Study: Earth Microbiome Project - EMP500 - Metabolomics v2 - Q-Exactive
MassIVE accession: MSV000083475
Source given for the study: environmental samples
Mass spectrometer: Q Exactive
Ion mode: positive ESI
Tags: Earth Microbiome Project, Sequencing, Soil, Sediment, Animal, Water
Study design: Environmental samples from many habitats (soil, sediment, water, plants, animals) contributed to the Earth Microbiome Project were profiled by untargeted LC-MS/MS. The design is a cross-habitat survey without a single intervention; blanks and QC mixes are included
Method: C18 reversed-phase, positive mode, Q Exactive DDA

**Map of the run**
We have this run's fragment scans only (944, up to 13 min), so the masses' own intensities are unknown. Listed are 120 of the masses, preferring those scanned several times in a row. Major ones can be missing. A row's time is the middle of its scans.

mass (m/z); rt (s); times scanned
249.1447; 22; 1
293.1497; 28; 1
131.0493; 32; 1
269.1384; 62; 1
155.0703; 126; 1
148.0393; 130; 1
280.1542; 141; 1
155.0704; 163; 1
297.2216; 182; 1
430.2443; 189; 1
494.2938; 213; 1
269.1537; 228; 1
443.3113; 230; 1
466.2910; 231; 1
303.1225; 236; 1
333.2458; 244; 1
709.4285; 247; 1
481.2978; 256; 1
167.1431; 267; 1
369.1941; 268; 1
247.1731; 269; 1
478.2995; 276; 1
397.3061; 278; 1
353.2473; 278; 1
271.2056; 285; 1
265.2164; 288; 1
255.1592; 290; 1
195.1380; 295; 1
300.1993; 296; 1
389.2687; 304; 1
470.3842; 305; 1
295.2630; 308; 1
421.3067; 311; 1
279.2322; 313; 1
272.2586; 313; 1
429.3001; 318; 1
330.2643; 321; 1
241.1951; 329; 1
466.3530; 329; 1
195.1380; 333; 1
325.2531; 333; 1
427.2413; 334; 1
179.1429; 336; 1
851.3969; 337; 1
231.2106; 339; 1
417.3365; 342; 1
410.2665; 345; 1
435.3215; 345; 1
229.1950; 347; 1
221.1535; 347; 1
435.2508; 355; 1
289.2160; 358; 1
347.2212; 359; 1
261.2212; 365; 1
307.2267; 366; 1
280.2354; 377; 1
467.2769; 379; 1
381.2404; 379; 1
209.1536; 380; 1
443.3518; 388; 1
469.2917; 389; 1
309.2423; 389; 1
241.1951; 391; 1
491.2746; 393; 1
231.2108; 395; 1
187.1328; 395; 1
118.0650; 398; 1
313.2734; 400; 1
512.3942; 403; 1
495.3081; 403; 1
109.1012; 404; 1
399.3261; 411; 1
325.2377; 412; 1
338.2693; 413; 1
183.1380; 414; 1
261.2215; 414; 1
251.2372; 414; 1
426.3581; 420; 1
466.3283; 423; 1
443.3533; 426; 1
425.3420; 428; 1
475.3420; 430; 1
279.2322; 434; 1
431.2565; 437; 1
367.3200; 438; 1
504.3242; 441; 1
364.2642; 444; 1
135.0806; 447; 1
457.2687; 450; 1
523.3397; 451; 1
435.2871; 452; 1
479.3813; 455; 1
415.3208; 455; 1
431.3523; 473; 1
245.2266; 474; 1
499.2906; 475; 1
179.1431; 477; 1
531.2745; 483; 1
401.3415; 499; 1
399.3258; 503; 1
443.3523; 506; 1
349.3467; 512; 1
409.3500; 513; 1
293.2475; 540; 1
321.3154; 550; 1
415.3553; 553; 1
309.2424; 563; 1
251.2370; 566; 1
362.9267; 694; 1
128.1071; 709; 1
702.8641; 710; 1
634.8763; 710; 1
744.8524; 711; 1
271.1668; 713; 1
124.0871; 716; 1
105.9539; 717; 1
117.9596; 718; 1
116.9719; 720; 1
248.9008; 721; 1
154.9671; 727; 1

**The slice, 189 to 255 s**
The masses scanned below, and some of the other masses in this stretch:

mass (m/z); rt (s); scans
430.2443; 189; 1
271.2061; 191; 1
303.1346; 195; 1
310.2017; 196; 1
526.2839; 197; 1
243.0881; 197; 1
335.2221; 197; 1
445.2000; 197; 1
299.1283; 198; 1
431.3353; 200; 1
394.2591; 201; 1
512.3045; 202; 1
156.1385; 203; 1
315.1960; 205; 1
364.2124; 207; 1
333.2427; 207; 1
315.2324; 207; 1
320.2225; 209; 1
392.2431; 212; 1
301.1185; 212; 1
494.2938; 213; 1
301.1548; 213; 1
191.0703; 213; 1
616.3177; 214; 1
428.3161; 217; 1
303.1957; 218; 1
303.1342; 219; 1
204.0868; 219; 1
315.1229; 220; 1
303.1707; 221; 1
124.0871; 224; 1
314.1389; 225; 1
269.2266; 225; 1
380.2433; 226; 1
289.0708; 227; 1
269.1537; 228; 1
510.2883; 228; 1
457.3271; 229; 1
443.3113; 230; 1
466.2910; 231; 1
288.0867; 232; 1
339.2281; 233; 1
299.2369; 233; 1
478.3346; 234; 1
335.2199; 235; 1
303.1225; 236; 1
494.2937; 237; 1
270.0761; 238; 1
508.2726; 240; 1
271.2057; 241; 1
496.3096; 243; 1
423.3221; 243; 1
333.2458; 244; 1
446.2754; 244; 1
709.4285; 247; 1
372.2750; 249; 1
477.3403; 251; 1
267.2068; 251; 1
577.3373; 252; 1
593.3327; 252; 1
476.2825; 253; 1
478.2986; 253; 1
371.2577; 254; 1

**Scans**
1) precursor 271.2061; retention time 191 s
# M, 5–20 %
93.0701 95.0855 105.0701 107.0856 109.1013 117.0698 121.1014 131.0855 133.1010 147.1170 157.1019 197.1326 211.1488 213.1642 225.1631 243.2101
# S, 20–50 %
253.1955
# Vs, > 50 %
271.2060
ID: Ion formula C19H27O+; adduct and structure open.
Peak assignments:
- 93.0701 C7H9+
- 95.0855 C7H11+
- 105.0701 C8H9+
- 107.0856 C8H11+
- 109.1013 C8H13+
- 117.0698 C9H9+
- 131.0855 C10H11+
- 133.1010 C10H13+
- 147.1170 C11H15+
- 157.1019 C12H13+
- 197.1326 C15H17+ loss of C4H10O
- 211.1488 C16H19+ loss of C3H8O
- 213.1642 C16H21+ loss of C3H6O
- 225.1631 C17H21+ loss of C2H6O
- 243.2101 C18H27+ loss of CO
- 253.1955 C19H25+ loss of H2O
- 271.2060 C19H27O+ (precursor)

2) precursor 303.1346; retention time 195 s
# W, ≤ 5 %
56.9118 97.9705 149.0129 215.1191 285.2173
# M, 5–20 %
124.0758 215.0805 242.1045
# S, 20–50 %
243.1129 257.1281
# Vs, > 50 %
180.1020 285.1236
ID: Tentative composition C16H19N2O4+.
Peak assignments:
- 124.0758 C7H10NO+
- 180.1020 C10H14NO2+
- 243.1129 C14H15N2O2+ loss of C2H4O2
- 257.1281 C15H17N2O2+ loss of CH2O2
- 285.1236 C16H17N2O3+ loss of H2O

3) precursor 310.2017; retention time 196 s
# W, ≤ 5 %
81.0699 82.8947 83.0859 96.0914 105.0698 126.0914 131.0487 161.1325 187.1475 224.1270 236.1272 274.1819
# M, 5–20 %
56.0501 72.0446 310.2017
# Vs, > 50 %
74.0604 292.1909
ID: Likely formula C17H27NO4 ([M+H]+, ion C17H28NO4+).
Candidates for C17H27NO4 [M+H]+, with the chance of each:
- 0.05 CC1=CCCC2(C)OC2C2OC(=O)C(CNCCO)C2CC1
- 0.05 CC1CCC=C2CC3OC(=O)C(CNCCO)C3C(O)C21C (in silico)
- 0.04 CC12CCCC3(CO3)C1CC1C(C2)OC(=O)C1CNCCO (in silico)
- 0.04 C=C1CCCC2(C)CC3OC(=O)C(O)(CNCCO)C3CC12 (in silico)
- 0.04 CC1CCCC2(C)CC3OC(=O)C(CNCCO)C3C3OC132 (in silico)
- 0.78 none of these
Peak assignments:
- 56.0501 C3H6N+
- 72.0446 C3H6NO+
- 74.0604 C3H8NO+
- 81.0699 C6H9+
- 105.0698 C8H9+
- 292.1909 C17H26NO3+ loss of H2O
- 310.2017 C17H28NO4+ (precursor)

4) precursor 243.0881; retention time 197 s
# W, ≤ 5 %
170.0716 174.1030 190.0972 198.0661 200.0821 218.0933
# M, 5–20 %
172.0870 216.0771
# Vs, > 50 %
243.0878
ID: Neutral formula C12H10N4O2 ([M+H]+); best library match lumichrome, SMILES c12cc(C)c(C)cc1nc1nc(O)nc(O)c1n2.
Peak assignments:
- 172.0870 C10H10N3+ loss of C2HNO2
- 198.0661 C11H8N3O+ loss of CH3NO
- 200.0821 C11H10N3O+ loss of HNCO
- 216.0771 C11H10N3O2+ loss of HCN
- 243.0878 C12H11N4O2+ (precursor)

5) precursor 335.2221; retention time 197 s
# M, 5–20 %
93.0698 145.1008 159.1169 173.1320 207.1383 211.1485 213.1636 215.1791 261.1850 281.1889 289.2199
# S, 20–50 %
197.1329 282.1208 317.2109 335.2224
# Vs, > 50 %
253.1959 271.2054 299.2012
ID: Ion formula C20H31O4+; adduct and structure open.
Peak assignments:
- 93.0698 C7H9+
- 145.1008 C11H13+
- 159.1169 C12H15+
- 173.1320 C13H17+
- 207.1383 C13H19O2+
- 213.1636 C16H21+
- 215.1791 C16H23+
- 253.1959 C19H25+
- 261.1850 C17H25O2+ loss of C3H6O2
- 271.2054 C19H27O+ loss of CH2O2 + H2O
- 299.2012 C20H27O2+ loss of 2 H2O
- 317.2109 C20H29O3+ loss of H2O
- 335.2224 C20H31O4+ (precursor)

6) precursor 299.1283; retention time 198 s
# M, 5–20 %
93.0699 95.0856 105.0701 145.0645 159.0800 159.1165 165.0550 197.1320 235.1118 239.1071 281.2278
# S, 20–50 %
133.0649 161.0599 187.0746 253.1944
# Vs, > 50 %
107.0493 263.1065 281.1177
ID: Level 3: C18H18O4 | [M+H]+ | Enterolactone or isomer | O=C1OCC(Cc2cccc(O)c2)C1Cc1cccc(O)c1.
Peak assignments:
- 107.0493 C7H7O+
- 133.0649 C9H9O+
- 145.0645 C10H9O+
- 159.0800 C11H11O+
- 161.0599 C10H9O2+
- 187.0746 C12H11O2+
- 235.1118 C17H15O+ loss of CH2O2 + H2O
- 239.1071 C16H15O2+ loss of C2H4O2
- 263.1065 C18H15O2+ loss of 2 H2O
- 281.1177 C18H17O3+ loss of H2O

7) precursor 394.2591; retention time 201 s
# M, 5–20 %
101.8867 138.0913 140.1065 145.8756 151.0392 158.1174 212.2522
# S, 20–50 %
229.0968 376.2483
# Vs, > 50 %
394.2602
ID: Tentative composition C22H36NO5+.
Candidates for C22H35NO5 [M+H]+, with the chance of each:
- 0.22 CCN1CC2(C)CCC(O)C34C1C(C(O)C23)C12CC(CCC14)C(O)(CO)C2O
- 0.78 none of these
Peak assignments:
- 138.0913 C8H12NO+
- 140.1065 C8H14NO+
- 151.0392 C8H7O3+
- 158.1174 C8H16NO2+
- 376.2483 C22H34NO4+ loss of H2O
- 394.2602 C22H36NO5+ (precursor)

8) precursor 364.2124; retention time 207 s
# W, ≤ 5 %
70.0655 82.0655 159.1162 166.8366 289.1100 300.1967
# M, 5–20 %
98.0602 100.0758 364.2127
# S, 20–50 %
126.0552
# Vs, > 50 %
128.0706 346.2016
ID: Likely formula C20H29NO5 ([M+H]+, ion C20H30NO5+).
Candidates for C20H29NO5 [M+H]+, with the chance of each:
- 0.14 C=C1CCC(O)C2(C)CCC3C(CN4CCCC4C(=O)O)C(=O)OC3C12
- 0.05 CC1=C2C3OC(=O)C(CN4CCCC4C(=O)O)C3(O)CCC2(C)CCC1
- 0.05 CC1=CC(O)C2C(CC(C)=CCC1)OC(=O)C2CN1CCCC1C(=O)O (in silico)
- 0.76 none of these
Peak assignments:
- 98.0602 C5H8NO+
- 100.0758 C5H10NO+
- 126.0552 C6H8NO2+
- 128.0706 C6H10NO2+
- 346.2016 C20H28NO4+ loss of H2O
- 364.2127 C20H30NO5+ (precursor)

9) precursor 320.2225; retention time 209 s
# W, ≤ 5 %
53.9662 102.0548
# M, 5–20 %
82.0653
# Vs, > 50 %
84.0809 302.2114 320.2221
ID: Likely formula C19H29NO3 ([M+H]+, ion C19H30NO3+).
Candidates for C19H29NO3 [M+H]+, with the chance of each:
- 0.32 Dihydrotetrabenazine, COc1cc2c(cc1OC)C1CC(O)C(CC(C)C)CN1CC2
- 0.13 CC1CCC=C2CC3OC(=O)C(CN4CCCC4)C3C(O)C21C
- 0.09 CC1=C2CCC(C)(O)C2C2OC(=O)C(CN3CCCC3)C2CC1
- 0.07 CC12CCCC3(CO3)C1CC1C(C2)OC(=O)C1CN1CCCC1
- 0.39 none of these
Peak assignments:
- 82.0653 C5H8N+
- 84.0809 C5H10N+
- 302.2114 C19H28NO2+ loss of H2O
- 320.2221 C19H30NO3+ (precursor)

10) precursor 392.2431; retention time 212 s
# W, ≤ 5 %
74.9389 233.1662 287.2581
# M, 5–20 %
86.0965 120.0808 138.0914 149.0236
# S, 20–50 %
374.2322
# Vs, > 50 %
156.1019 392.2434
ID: Tentatively CC1CCC=C2CC3OC(=O)C(CN4CCC5(CC4)OCCO5)C3C(O)C21C (C22H33NO5, [M+H]+). Class: Prenol lipids.
Candidates for C22H33NO5 [M+H]+, with the chance of each:
- 0.58 CC1CCC=C2CC3OC(=O)C(CN4CCC5(CC4)OCCO5)C3C(O)C21C
- 0.06 CC12CCCC3(CO3)C1CC1C(C2)OC(=O)C1CN1CCC2(CC1)OCCO2
- 0.06 CC1CCCC2(C)CC3OC(=O)C(CN4CCC5(CC4)OCCO5)C3C3OC132
- 0.30 none of these
Peak assignments:
- 86.0965 C5H12N+
- 120.0808 C8H10N+
- 138.0914 C8H12NO+
- 149.0236 C8H5O3+
- 156.1019 C8H14NO2+
- 374.2322 C22H32NO4+ loss of H2O
- 392.2434 C22H34NO5+ (precursor)

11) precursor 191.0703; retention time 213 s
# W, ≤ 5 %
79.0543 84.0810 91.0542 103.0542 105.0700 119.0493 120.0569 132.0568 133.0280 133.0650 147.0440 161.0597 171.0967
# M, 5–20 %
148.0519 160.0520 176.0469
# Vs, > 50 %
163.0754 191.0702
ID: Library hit: 3,4-Dimethoxycinnamic acid; C11H12O4; [M+H-H2O]+; COc1ccc(C=CC(=O)O)cc1OC.
Peak assignments:
- 79.0543 C6H7+
- 103.0542 C8H7+ loss of C3H4O3
- 105.0700 C8H9+ loss of C3H2O3
- 119.0493 C8H7O+ loss of C3H4O2
- 133.0280 C8H5O2+ loss of C3H6O
- 133.0650 C9H9O+ loss of C2H2O2
- 147.0440 C9H7O2+ coumaroyl acylium
- 148.0519 C9H8O2+•
- 160.0520 C10H8O2+•
- 161.0597 C10H9O2+ loss of CH2O
- 163.0754 C10H11O2+ loss of CO
- 176.0469 C10H8O3+•
- 191.0702 C11H11O3+ (precursor)

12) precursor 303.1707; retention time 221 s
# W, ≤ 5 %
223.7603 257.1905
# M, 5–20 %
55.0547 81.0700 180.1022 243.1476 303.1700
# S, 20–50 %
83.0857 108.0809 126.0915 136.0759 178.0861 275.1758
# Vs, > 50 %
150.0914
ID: Ion formula C17H23N2O3+; adduct and structure open.
Peak assignments:
- 55.0547 C4H7+
- 81.0700 C6H9+
- 83.0857 C6H11+
- 108.0809 C7H10N+
- 126.0915 C7H12NO+
- 136.0759 C8H10NO+
- 150.0914 C9H12NO+
- 178.0861 C10H12NO2+
- 180.1022 C10H14NO2+
- 275.1758 C16H23N2O2+ loss of CO
- 303.1700 C17H23N2O3+ (precursor)

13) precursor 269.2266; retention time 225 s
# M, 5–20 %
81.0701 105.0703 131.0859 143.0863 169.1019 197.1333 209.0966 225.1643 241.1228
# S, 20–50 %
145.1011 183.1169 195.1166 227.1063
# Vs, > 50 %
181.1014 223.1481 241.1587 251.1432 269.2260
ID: Tentative composition C20H29+. Possibly formed in the source.

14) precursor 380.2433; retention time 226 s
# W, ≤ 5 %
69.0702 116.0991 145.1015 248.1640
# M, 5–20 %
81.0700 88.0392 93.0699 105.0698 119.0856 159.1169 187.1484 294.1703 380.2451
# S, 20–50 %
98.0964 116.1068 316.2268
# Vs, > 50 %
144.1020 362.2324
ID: Ion formula C21H34NO5+; adduct and structure open.
Peak assignments:
- 69.0702 C5H9+
- 81.0700 C6H9+
- 88.0392 C3H6NO2+
- 93.0699 C7H9+
- 98.0964 C6H12N+
- 105.0698 C8H9+
- 116.1068 C6H14NO+
- 119.0856 C9H11+
- 144.1020 C7H14NO2+
- 145.1015 C11H13+
- 159.1169 C12H15+
- 187.1484 C14H19+
- 294.1703 C16H24NO4+ loss of C5H10O
- 316.2268 C20H30NO2+ loss of CH2O2 + H2O
- 362.2324 C21H32NO4+ loss of H2O
- 380.2451 C21H34NO5+ (precursor)

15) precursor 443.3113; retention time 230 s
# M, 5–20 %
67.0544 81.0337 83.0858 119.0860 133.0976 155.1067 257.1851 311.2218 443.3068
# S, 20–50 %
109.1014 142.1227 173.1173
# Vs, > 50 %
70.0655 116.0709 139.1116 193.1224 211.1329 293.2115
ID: Tentative formulas, best first: C23H43N2O6+, score 0.65. Assuming C23H43N2O6+: fragment formulas: 311.2218 C18H31O4+, 293.2115 C18H29O3+, 211.1329 C12H19O3+, 193.1224 C12H17O2+, 173.1173 C9H17O3+, 155.1067 C9H15O2+, 142.1227 C8H16NO+, 139.1116 C9H15O+, 133.0976 C5H13N2O2+, 119.0860 C9H11+, 116.0709 C5H10NO2+, 109.1014 C8H13+, 83.0858 C6H11+, 81.0337 C5H5O+, 70.0655 C4H8N+, 67.0544 C5H7+.

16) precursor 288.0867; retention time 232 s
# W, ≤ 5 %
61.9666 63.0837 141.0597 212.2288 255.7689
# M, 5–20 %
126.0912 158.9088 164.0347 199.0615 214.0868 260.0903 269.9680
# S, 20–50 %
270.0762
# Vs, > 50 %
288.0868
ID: Tentative composition C15H14NO5+.
Peak assignments:
- 164.0347 C8H6NO3+
- 214.0868 C13H12NO2+ loss of C2H2O3
- 270.0762 C15H12NO4+ loss of H2O
- 288.0868 C15H14NO5+ (precursor)

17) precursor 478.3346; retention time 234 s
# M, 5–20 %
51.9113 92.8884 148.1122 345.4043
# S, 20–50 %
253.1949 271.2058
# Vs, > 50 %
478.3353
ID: Ion formula C28H48NO3S+; adduct and structure open. This scan alone may not settle the call.
Peak assignments:
- 148.1122 C10H14N+
- 253.1949 C19H25+
- 271.2058 C19H27O+
- 478.3353 C28H48NO3S+ (precursor)

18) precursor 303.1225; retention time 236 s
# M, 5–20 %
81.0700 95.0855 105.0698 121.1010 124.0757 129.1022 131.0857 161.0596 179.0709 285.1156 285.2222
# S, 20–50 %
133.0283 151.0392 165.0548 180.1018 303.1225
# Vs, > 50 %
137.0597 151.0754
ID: Ion formula C17H19O5+; adduct and structure open.
Peak assignments:
- 81.0700 C6H9+
- 95.0855 C7H11+
- 105.0698 C8H9+
- 131.0857 C10H11+
- 133.0283 C8H5O2+
- 137.0597 C8H9O2+
- 151.0392 C8H7O3+
- 151.0754 C9H11O2+
- 161.0596 C10H9O2+
- 165.0548 C9H9O3+
- 179.0709 C10H11O3+
- 303.1225 C17H19O5+ (precursor)

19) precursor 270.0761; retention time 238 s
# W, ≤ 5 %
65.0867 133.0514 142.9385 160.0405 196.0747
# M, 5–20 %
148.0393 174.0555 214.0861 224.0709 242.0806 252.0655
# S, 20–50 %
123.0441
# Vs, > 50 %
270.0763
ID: Likely formula C15H11NO4 ([M+H]+, ion C15H12NO4+).
Candidates for C15H11NO4 [M+H]+, with the chance of each:
- 0.25 O=C1Nc2ccc(O)cc2C1=Cc1cc(O)ccc1O
- 0.18 O=C1Nc2ccc(O)cc2C1=Cc1ccc(O)c(O)c1
- 0.07 O=C1C(=Cc2ccc(O)cc2O)Nc2cc(O)ccc21
- 0.50 none of these
Peak assignments:
- 123.0441 C7H7O2+
- 133.0514 C8H7NO+•
- 148.0393 C8H6NO2+
- 174.0555 C10H8NO2+ loss of C5H4O2
- 214.0861 C13H12NO2+ loss of C2O2
- 224.0709 C14H10NO2+ loss of CH2O2
- 242.0806 C14H12NO3+ loss of CO
- 252.0655 C15H10NO3+ loss of H2O
- 270.0763 C15H12NO4+ (precursor)

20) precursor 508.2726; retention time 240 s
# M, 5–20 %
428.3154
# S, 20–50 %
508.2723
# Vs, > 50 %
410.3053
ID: Likely formula C27H41NO6S ([M+H]+, ion C27H42NO6S+).
Peak assignments:
- 410.3053 C27H40NO2+ loss of H2O4S
- 428.3154 C27H42NO3+ loss of SO3
- 508.2723 C27H42NO6S+ (precursor)

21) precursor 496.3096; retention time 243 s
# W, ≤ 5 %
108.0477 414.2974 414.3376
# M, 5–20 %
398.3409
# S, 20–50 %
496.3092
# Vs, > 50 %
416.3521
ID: Tentative composition C27H46NO5S+. Another ion of the same compound would help confirm this.
Peak assignments:
- 108.0477 C3H10NOS+
- 398.3409 C27H44NO+ loss of H2O4S
- 416.3521 C27H46NO2+ loss of SO3
- 496.3092 C27H46NO5S+ (precursor)

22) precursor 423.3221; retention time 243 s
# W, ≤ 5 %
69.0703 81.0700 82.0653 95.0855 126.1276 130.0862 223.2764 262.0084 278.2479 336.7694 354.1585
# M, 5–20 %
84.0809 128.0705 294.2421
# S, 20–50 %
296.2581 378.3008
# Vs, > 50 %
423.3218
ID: Tentative composition C24H43N2O4+.
Peak assignments:
- 69.0703 C5H9+
- 81.0700 C6H9+
- 82.0653 C5H8N+
- 84.0809 C5H10N+
- 95.0855 C7H11+
- 126.1276 C8H16N+
- 128.0705 C6H10NO2+
- 130.0862 C6H12NO2+
- 278.2479 C18H32NO+
- 294.2421 C18H32NO2+
- 296.2581 C18H34NO2+
- 378.3008 C23H40NO3+ loss of CH3NO
- 423.3218 C24H43N2O4+ (precursor)

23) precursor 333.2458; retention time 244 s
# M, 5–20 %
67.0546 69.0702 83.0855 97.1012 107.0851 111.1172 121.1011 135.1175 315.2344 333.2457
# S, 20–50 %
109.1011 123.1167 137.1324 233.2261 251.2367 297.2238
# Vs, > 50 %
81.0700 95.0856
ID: Level 4: C18H36O3S | [M+H]+.
Peak assignments:
- 67.0546 C5H7+
- 69.0702 C5H9+
- 81.0700 C6H9+
- 83.0855 C6H11+
- 95.0856 C7H11+
- 97.1012 C7H13+
- 107.0851 C8H11+
- 109.1011 C8H13+
- 111.1172 C8H15+
- 123.1167 C9H15+
- 135.1175 C10H15+
- 137.1324 C10H17+
- 233.2261 C17H29+
- 251.2367 C17H31O+
- 297.2238 C18H33OS+ loss of 2 H2O
- 315.2344 C18H35O2S+ loss of H2O
- 333.2457 C18H37O3S+ (precursor)

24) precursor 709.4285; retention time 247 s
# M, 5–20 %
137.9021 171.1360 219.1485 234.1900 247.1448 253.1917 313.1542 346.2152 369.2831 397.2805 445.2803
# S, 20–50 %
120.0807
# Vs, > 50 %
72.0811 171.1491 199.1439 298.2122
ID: Likely formula C38H56N6O7 ([M+H]+, ion C38H57N6O7+).
Candidates for C38H56N6O7 [M+H]+, with the chance of each:
- 0.22 CC(C)C(N)C(=O)NC(C(=O)NC(C(=O)NC(C(=O)NC(Cc1ccccc1)C(=O)NC(Cc1ccccc1)C(=O)O)C(C)C)C(C)C)C(C)C (in silico)
- 0.78 none of these
Peak assignments:
- 72.0811 C4H10N+
- 120.0807 C8H10N+
- 171.1360 C6H15N6+
- 171.1491 C9H19N2O+
- 199.1439 C10H19N2O2+
- 219.1485 C13H19N2O+
- 247.1448 C14H19N2O2+
- 253.1917 C14H25N2O2+
- 298.2122 C15H28N3O3+
- 313.1542 C18H21N2O3+
- 369.2831 C14H37N6O5+
- 397.2805 C20H37N4O4+
- 445.2803 C24H37N4O4+

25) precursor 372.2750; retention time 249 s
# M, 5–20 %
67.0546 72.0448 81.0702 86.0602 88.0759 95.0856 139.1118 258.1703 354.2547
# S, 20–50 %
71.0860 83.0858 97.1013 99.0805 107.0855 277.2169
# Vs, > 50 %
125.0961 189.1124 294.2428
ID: Likely formula C20H37NO5 ([M+H]+, ion C20H38NO5+).
Peak assignments:
- 67.0546 C5H7+
- 71.0860 C5H11+
- 72.0448 C3H6NO+
- 81.0702 C6H9+
- 83.0858 C6H11+
- 86.0602 C4H8NO+
- 88.0759 C4H10NO+
- 95.0856 C7H11+
- 97.1013 C7H13+
- 99.0805 C6H11O+
- 107.0855 C8H11+
- 125.0961 C8H13O+
- 139.1118 C9H15O+
- 189.1124 C9H17O4+
- 258.1703 C13H24NO4+
- 277.2169 C18H29O2+
- 294.2428 C18H32NO2+ loss of C2H6O3

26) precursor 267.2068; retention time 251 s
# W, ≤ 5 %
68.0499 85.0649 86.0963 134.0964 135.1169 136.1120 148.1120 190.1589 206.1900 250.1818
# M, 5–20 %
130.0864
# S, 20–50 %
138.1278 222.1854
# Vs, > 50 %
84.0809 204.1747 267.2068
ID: Tentatively 2-amino-6-(2-pentylpyrrol-1-yl)hexanoic acid, CCCCCc1cccn1CCCCC(N)C(=O)O (C15H26N2O2, [M+H]+).
Candidates for C15H26N2O2 [M+H]+, with the chance of each:
- 0.55 2-amino-6-(2-pentylpyrrol-1-yl)hexanoic acid, CCCCCc1cccn1CCCCC(N)C(=O)O
- 0.03 CCCC=CCC=CC=NCCCCC(N)C(=O)O (in silico)
- 0.42 none of these
Peak assignments:
- 68.0499 C4H6N+
- 84.0809 C5H10N+
- 130.0864 C6H12NO2+
- 134.0964 C9H12N+
- 136.1120 C9H14N+
- 138.1278 C9H16N+
- 190.1589 C13H20N+ loss of C2H7NO2
- 204.1747 C14H22N+ loss of CH5NO2
- 222.1854 C14H24NO+ loss of CH3NO
- 267.2068 C15H27N2O2+ (precursor)

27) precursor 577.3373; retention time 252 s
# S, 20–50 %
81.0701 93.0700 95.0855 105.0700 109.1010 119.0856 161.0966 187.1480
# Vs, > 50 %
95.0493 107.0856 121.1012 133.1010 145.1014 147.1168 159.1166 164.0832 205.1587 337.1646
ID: Ion formula C32H49O9+; adduct and structure open.
Peak assignments:
- 81.0701 C6H9+
- 93.0700 C7H9+
- 95.0493 C6H7O+
- 95.0855 C7H11+
- 105.0700 C8H9+
- 107.0856 C8H11+
- 109.1010 C8H13+
- 119.0856 C9H11+
- 133.1010 C10H13+
- 145.1014 C11H13+
- 147.1168 C11H15+
- 159.1166 C12H15+
- 161.0966 C11H13O+
- 164.0832 C10H12O2+•
- 187.1480 C14H19+
- 205.1587 C14H21O+
- 337.1646 C18H25O6+

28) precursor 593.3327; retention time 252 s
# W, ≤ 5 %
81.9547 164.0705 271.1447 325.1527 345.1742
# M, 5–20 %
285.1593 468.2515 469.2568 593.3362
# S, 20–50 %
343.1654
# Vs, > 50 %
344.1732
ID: Likely formula C33H44N4O6 ([M+H]+, ion C33H45N4O6+).
Candidates for C33H44N4O6 [M+H]+, with the chance of each:
- 0.16 CCC1=C(C)C(Cc2[nH]c(C=C3N=C(CC4NC(=O)C(C)C4CC)C(C)=C3CCC(=O)O)c(CCC(=O)O)c2C)NC1=O (in silico)
- 0.84 none of these
Peak assignments:
- 271.1447 C16H19N2O2+
- 285.1593 C17H21N2O2+
- 343.1654 C19H23N2O4+
- 344.1732 C19H24N2O4+•
- 468.2515 C28H36O6+•
- 593.3362 C33H45N4O6+ (precursor)

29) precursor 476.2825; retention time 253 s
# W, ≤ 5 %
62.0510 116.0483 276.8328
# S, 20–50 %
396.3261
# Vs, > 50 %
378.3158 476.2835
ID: Tentative composition C27H42NO4S+.
Peak assignments:
- 378.3158 C27H40N+ loss of H2O4S
- 396.3261 C27H42NO+ loss of SO3
- 476.2835 C27H42NO4S+ (precursor)

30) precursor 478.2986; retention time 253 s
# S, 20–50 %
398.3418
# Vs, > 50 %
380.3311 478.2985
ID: Tentative composition C27H44NO4S+.
Peak assignments:
- 380.3311 C27H42N+ loss of H2O4S
- 398.3418 C27H44NO+ loss of SO3
- 478.2985 C27H44NO4S+ (precursor)

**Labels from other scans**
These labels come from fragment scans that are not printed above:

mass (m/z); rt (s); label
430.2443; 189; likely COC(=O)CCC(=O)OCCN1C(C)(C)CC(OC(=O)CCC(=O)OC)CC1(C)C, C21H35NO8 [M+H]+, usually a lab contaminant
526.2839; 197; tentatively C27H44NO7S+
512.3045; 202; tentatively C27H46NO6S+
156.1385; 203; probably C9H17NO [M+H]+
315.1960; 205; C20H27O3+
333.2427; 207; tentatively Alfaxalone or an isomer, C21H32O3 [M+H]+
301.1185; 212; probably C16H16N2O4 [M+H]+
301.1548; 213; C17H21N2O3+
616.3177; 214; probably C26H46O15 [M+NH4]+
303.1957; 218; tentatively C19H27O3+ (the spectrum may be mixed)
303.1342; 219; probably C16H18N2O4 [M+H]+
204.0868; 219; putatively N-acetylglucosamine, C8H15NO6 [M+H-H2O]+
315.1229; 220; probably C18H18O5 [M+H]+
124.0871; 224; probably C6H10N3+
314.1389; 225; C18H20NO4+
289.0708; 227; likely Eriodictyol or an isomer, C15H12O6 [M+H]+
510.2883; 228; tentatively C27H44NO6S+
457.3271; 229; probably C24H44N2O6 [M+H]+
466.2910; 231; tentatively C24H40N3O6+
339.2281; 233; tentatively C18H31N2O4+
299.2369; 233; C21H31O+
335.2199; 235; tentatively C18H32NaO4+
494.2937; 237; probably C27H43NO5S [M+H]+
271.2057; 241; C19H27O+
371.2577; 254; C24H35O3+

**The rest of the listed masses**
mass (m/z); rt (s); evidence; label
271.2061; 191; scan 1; C19H27O+
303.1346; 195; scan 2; tentatively C16H19N2O4+
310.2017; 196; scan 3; probably C17H27NO4 [M+H]+
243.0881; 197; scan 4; putatively lumichrome, C12H10N4O2 [M+H]+
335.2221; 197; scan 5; C20H31O4+
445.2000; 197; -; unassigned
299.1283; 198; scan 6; tentatively Enterolactone or an isomer, C18H18O4 [M+H]+
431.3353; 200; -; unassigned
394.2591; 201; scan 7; tentatively C22H36NO5+
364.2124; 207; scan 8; probably C20H29NO5 [M+H]+
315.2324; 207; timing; probably [M+H-H2O]+ of the molecule that gives 333.2427 (tentatively Alfaxalone or an isomer)
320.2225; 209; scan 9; probably C19H29NO3 [M+H]+
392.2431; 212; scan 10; tentatively CC1CCC=C2CC3OC(=O)C(CN4CCC5(CC4)OCCO5)C3C(O)C21C, C22H33NO5 [M+H]+
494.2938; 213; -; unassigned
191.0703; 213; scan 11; putatively 3,4-Dimethoxycinnamic acid, C11H12O4 [M+H-H2O]+
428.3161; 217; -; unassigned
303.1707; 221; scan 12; C17H23N2O3+
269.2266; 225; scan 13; tentatively C20H29+
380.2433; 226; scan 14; C21H34NO5+
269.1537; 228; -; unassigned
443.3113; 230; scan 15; unassigned
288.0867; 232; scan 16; tentatively C15H14NO5+
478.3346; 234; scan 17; probably C28H48NO3S+
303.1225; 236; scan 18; C17H19O5+
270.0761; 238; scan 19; probably C15H11NO4 [M+H]+
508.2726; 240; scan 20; probably C27H41NO6S [M+H]+
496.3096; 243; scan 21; tentatively C27H46NO5S+
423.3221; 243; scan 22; tentatively C24H43N2O4+
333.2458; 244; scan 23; probably C18H36O3S [M+H]+
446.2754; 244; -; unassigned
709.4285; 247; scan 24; probably C38H56N6O7 [M+H]+
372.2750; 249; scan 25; probably C20H37NO5 [M+H]+
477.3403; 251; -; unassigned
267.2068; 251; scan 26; tentatively 2-amino-6-(2-pentylpyrrol-1-yl)hexanoic acid, C15H26N2O2 [M+H]+
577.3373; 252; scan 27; C32H49O9+
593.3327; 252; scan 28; probably C33H44N4O6 [M+H]+
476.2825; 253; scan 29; tentatively C27H42NO4S+
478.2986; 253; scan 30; tentatively C27H44NO4S+

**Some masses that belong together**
- At 207 s, 2 masses probably come from one molecule, tentatively Alfaxalone or an isomer (C21H32O3): 333.2427 [M+H]+ and 315.2324 [M+H-H2O]+.